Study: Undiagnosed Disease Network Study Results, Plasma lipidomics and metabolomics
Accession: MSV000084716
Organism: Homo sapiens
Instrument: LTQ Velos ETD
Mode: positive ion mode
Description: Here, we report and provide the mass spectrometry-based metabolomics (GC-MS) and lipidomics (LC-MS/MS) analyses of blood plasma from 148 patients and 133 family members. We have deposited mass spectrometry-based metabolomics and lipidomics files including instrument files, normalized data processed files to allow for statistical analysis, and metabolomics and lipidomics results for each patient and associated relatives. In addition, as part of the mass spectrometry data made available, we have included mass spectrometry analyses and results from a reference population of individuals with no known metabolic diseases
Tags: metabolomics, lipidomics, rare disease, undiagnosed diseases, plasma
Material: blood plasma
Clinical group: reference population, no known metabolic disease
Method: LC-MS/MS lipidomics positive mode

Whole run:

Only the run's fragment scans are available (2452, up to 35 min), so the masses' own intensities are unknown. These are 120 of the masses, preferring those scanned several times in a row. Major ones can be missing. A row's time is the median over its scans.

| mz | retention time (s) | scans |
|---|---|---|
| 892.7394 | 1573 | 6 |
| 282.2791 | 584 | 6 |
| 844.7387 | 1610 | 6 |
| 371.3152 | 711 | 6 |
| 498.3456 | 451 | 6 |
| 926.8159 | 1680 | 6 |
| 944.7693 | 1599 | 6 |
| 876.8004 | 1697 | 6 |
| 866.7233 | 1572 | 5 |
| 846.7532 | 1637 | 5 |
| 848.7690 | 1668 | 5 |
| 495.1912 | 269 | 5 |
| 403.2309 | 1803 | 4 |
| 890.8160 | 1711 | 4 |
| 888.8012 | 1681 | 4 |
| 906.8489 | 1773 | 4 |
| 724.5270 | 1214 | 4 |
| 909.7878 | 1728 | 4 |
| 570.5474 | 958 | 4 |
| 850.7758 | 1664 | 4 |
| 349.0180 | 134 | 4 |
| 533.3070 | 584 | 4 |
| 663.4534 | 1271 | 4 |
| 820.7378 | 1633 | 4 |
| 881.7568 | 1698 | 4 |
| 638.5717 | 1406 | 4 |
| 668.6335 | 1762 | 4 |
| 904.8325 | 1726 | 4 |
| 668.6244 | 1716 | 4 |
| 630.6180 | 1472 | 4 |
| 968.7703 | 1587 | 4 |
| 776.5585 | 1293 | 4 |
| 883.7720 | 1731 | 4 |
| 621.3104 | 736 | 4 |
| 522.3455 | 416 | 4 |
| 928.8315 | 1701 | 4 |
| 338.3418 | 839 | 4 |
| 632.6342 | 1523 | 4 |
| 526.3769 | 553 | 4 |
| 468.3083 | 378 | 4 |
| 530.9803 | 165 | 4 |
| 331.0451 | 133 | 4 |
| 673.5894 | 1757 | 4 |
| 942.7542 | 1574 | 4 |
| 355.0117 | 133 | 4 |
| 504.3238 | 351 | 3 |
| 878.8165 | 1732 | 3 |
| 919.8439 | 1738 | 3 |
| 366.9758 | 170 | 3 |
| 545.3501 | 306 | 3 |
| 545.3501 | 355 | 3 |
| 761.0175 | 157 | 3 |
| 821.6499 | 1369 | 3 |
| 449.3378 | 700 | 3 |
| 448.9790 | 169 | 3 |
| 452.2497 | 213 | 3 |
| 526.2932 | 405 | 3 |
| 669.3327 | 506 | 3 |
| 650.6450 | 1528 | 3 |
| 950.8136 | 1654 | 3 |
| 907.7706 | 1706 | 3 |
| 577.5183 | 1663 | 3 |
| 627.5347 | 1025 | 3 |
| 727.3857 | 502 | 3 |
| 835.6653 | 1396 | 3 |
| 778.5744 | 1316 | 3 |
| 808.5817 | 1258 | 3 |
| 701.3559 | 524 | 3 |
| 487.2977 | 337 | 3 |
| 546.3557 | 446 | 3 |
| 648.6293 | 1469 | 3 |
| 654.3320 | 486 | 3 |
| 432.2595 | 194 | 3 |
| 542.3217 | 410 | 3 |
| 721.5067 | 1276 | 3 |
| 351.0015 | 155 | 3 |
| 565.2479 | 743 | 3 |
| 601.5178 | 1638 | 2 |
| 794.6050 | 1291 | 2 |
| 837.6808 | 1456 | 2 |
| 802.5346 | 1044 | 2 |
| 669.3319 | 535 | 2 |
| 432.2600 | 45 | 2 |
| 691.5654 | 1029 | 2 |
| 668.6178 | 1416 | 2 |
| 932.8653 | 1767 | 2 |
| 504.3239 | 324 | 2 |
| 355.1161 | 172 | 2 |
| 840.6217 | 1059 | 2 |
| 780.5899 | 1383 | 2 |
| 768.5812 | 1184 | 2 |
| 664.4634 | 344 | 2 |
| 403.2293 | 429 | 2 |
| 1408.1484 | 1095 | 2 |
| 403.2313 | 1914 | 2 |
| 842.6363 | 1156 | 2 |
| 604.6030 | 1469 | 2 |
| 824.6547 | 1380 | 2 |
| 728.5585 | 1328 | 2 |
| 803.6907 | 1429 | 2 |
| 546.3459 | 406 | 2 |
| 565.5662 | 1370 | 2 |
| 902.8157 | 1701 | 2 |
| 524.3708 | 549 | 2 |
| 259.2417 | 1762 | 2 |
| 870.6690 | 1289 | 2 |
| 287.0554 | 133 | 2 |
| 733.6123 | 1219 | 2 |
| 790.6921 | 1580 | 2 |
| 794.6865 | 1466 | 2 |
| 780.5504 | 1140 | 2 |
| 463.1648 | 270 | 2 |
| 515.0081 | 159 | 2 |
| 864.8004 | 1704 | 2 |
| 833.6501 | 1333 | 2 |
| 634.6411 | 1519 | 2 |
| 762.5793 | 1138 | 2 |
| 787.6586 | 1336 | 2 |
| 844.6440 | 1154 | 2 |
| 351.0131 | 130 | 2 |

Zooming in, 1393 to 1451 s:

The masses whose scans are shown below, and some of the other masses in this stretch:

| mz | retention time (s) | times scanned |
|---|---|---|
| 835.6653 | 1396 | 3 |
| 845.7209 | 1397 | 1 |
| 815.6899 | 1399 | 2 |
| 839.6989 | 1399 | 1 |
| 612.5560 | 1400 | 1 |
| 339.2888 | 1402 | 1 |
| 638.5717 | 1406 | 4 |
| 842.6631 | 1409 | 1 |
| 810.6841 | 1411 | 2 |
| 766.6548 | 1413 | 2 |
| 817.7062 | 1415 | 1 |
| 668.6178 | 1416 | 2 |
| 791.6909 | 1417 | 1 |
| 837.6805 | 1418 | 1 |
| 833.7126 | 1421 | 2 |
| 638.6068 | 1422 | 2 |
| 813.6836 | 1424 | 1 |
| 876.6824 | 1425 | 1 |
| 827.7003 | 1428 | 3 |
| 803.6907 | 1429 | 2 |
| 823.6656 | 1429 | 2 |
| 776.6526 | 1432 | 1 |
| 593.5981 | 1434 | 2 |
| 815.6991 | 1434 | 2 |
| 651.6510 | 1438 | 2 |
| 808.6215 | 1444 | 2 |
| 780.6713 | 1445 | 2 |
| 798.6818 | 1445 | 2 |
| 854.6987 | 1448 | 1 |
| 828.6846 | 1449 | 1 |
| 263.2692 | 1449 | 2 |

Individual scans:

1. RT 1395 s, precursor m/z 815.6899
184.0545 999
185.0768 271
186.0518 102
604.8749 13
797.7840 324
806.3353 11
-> Tentative composition C47H94N2O6P+. What was isolated is the M+2 isotope of that ion.

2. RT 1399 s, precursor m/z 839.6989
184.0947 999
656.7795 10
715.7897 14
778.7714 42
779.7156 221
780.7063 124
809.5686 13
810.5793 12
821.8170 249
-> The ion is C49H96N2O6P+. This scan alone may not settle the call.

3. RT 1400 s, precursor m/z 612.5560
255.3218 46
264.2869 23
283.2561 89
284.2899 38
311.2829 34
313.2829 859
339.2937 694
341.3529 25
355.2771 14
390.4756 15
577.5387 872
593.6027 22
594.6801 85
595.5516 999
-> The ion is C37H74NO5+.

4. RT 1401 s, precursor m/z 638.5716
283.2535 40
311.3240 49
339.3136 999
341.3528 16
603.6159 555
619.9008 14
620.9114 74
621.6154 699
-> Tentative composition C39H76NO5+. This scan alone may not settle the call. Much of the strong signal is not assigned to this ion.

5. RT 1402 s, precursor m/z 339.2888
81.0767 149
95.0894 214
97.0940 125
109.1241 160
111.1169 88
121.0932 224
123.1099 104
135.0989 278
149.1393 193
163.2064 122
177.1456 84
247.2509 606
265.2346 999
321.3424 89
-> Low-mass fragments fit 149.1393 C5H17N4O+, 111.1169 C8H15+. No confident formula. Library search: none.

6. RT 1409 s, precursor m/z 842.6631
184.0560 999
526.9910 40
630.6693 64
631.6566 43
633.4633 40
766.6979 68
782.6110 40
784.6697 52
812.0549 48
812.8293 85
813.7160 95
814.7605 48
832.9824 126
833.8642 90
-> The ion is C48H93NO8P+. This scan alone may not settle the call.

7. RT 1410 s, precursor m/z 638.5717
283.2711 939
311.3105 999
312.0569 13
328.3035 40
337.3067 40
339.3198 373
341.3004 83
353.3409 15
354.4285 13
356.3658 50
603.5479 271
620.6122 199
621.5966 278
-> Tentative composition C39H76NO5+. Much of the strong signal is not assigned to this ion.

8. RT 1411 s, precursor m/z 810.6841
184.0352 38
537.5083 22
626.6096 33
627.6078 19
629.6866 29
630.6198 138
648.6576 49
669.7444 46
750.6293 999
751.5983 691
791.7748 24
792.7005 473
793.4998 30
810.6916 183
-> Tentative composition C48H92NO8+. This scan alone may not settle the call.

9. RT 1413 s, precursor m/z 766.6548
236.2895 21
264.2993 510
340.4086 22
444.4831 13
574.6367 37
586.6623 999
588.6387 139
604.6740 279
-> The ion is C46H88NO7+. This scan alone may not settle the call.

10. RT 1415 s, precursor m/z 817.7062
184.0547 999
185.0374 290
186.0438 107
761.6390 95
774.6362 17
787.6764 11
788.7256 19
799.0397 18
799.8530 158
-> Tentative composition C47H96N2O6P+. What was isolated is the M+2 isotope of that ion.

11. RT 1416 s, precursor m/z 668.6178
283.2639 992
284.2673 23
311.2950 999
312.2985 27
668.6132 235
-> Tentative composition C41H82NO5+.
Peaks: 283.2639 C18H35O2+; 311.2950 C20H39O2+; 668.6132 C41H82NO5+ precursor

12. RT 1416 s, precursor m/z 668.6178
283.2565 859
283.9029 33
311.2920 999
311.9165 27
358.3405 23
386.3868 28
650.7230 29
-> The ion is C41H82NO5+. This scan alone may not settle the call.

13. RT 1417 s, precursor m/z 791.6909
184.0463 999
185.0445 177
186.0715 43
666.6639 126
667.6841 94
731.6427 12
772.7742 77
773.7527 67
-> Tentative composition C45H94N2O6P+. What was isolated is the M+2 isotope of that ion.

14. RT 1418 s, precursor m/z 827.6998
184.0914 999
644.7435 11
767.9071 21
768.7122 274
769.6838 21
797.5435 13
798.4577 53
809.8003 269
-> Tentative composition C48H96N2O6P+. Much of the strong signal is not assigned to this ion.

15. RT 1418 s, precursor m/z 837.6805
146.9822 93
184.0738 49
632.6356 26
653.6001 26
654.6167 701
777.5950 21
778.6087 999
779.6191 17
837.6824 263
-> Likely the lipid SM 42:1;O2 (C47H95N2O6P, [M+Na]+).
Peaks: 146.9822 C2H5NaO4P+; 778.6087 C44H86NNaO6P+; 837.6824 C47H95N2NaO6P+ precursor

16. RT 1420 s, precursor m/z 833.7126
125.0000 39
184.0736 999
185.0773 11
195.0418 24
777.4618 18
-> C47H98N2O7P+; most likely C47H97N2O7P as [M+H]+. No structure assigned.
Peaks: 184.0736 C5H15NO4P+

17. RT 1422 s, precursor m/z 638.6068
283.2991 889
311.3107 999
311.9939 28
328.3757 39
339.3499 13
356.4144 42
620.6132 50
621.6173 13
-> Tentative composition C40H80NO4+. This scan alone may not settle the call.

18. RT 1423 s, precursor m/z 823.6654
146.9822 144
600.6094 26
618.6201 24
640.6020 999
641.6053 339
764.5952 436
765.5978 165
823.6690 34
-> C46H93N2NaO6P+; most likely C46H93N2O6P as [M+Na]+. No structure assigned.
Peaks: 146.9822 C2H5NaO4P+; 764.5952 C43H84NNaO6P+; 823.6690 C46H93N2NaO6P+ precursor

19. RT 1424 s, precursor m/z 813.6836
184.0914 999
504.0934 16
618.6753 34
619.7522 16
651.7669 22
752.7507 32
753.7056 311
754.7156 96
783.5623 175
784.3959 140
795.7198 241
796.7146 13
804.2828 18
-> The ion is C47H94N2O6P+. This scan alone may not settle the call. Much of the strong signal is not assigned to this ion.

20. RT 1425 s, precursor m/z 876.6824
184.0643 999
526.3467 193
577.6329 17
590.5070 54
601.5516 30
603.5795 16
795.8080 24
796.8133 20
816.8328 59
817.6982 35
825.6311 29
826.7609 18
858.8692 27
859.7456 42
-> Tentative composition C52H95NO7P+. This scan alone may not settle the call.

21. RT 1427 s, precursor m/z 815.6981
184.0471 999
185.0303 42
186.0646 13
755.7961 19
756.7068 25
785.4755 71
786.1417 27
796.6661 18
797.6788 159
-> The ion is C47H96N2O6P+. This scan alone may not settle the call.

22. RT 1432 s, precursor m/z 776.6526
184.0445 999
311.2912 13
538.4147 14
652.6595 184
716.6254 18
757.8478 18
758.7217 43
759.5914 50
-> Tentative composition C44H91NO7P+.

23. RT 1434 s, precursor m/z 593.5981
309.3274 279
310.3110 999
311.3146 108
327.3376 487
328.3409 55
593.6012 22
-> [M+H]+ of C38H76N2O2; probably CCCCCCCCCCCCCCCCCC(=O)NCCNC(=O)CCCCCCCCCCCCCCCCC or a near isomer. Class: Fatty Acyls.
Peaks: 309.3274 C20H41N2+; 310.3110 C20H40NO+; 327.3376 C20H43N2O+; 593.6012 C38H77N2O2+ precursor

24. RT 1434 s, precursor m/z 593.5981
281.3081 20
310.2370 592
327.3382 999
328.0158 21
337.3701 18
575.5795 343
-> Tentatively CCCCCCCCCCCCCCCCCC(=O)NCCNC(=O)CCCCCCCCCCCCCCCCC or a related isomer (C38H76N2O2, [M+H]+).
Peaks: 327.3382 C20H43N2O+

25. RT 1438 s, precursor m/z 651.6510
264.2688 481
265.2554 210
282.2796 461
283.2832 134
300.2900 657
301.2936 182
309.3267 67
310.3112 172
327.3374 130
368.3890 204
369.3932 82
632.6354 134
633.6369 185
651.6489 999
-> Reads as inorganic or metal-containing ion. This scan alone may not settle the call.

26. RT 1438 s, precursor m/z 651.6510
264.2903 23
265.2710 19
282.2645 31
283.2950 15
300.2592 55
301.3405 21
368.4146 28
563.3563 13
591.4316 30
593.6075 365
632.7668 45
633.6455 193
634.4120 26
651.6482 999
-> Reads as inorganic or metal-containing ion. This scan alone may not settle the call.

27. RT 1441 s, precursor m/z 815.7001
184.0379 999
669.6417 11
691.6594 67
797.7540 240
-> Tentative composition C47H96N2O6P+.
Peaks: 184.0379 C4H11NO5P+

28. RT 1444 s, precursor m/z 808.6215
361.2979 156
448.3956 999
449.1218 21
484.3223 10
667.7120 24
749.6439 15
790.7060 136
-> The ion is C47H87NO7P+. This scan alone may not settle the call.

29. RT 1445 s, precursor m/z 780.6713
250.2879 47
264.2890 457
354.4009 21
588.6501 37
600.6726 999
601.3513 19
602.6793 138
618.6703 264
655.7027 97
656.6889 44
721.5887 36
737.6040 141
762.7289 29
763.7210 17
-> The ion is C47H90NO7+. This scan alone may not settle the call.

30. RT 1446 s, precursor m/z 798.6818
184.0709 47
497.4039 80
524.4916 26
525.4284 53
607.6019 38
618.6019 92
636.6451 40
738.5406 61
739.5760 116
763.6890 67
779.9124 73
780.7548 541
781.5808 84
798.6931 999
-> The ion is C47H92NO8+. This scan alone may not settle the call.

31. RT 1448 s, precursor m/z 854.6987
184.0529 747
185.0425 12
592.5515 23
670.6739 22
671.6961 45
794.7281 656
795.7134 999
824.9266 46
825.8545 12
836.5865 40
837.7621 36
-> Tentative composition C50H97NO7P+. This scan alone may not settle the call.

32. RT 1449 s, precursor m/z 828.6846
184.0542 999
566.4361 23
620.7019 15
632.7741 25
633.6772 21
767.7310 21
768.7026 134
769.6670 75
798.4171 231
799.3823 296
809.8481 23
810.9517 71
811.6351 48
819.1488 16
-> The ion is C48H95NO7P+. This scan alone may not settle the call. Much of the strong signal is not assigned to this ion.

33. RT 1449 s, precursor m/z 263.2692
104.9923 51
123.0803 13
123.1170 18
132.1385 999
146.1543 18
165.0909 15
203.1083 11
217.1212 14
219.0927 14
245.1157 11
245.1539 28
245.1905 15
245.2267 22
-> Tentative composition C14H35N2O2+.
Peaks: 132.1385 C7H18NO+

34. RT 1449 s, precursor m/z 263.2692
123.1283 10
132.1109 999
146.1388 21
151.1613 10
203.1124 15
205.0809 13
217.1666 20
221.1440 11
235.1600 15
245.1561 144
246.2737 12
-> Tentative composition C14H35N2O2+. This scan alone may not settle the call. Much of the strong signal is not assigned to this ion.

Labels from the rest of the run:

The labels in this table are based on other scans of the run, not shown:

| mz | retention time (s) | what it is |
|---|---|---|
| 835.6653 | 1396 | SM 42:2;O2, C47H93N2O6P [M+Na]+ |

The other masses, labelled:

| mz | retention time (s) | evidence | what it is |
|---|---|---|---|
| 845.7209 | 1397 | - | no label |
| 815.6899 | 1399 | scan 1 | perhaps an isotope peak of C47H94N2O6P+ |
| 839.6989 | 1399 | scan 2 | probably C49H96N2O6P+ |
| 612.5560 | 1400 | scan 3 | probably C37H74NO5+ |
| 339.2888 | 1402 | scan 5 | no label |
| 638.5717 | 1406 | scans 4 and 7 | tentatively C39H76NO5+ (the spectrum may be mixed) |
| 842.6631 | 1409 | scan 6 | probably C48H93NO8P+ |
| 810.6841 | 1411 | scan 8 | tentatively C48H92NO8+ |
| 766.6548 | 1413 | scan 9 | probably C46H88NO7+ |
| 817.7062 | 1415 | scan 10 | perhaps an isotope peak of C47H96N2O6P+ |
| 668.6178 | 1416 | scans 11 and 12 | tentatively C41H82NO5+ |
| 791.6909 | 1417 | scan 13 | perhaps an isotope peak of C45H94N2O6P+ |
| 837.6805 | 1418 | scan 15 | likely SM 42:1;O2, C47H95N2O6P [M+Na]+ |
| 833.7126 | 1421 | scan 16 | probably C47H97N2O7P [M+H]+ |
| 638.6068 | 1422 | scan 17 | tentatively C40H80NO4+ |
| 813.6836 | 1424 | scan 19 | probably C47H94N2O6P+ (the spectrum may be mixed) |
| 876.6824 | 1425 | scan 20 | tentatively C52H95NO7P+ |
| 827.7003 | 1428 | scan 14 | tentatively C48H96N2O6P+ (the spectrum may be mixed) |
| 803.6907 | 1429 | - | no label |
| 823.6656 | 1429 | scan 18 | probably C46H93N2O6P [M+Na]+ |
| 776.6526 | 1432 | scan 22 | tentatively C44H91NO7P+ |
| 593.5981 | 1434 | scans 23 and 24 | likely CCCCCCCCCCCCCCCCCC(=O)NCCNC(=O)CCCCCCCCCCCCCCCCC or an isomer, C38H76N2O2 [M+H]+, usually a lab contaminant |
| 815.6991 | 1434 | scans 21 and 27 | probably C47H96N2O6P+ |
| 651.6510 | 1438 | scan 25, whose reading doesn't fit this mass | no label |
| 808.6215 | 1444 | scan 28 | probably C47H87NO7P+ |
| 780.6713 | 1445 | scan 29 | probably C47H90NO7+ |
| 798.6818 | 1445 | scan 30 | probably C47H92NO8+ |
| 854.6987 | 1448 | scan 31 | tentatively C50H97NO7P+ |
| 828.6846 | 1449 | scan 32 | probably C48H95NO7P+ (the spectrum may be mixed) |
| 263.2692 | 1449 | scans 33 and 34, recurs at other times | tentatively C14H35N2O2+ (perhaps background, or a peak's tail) |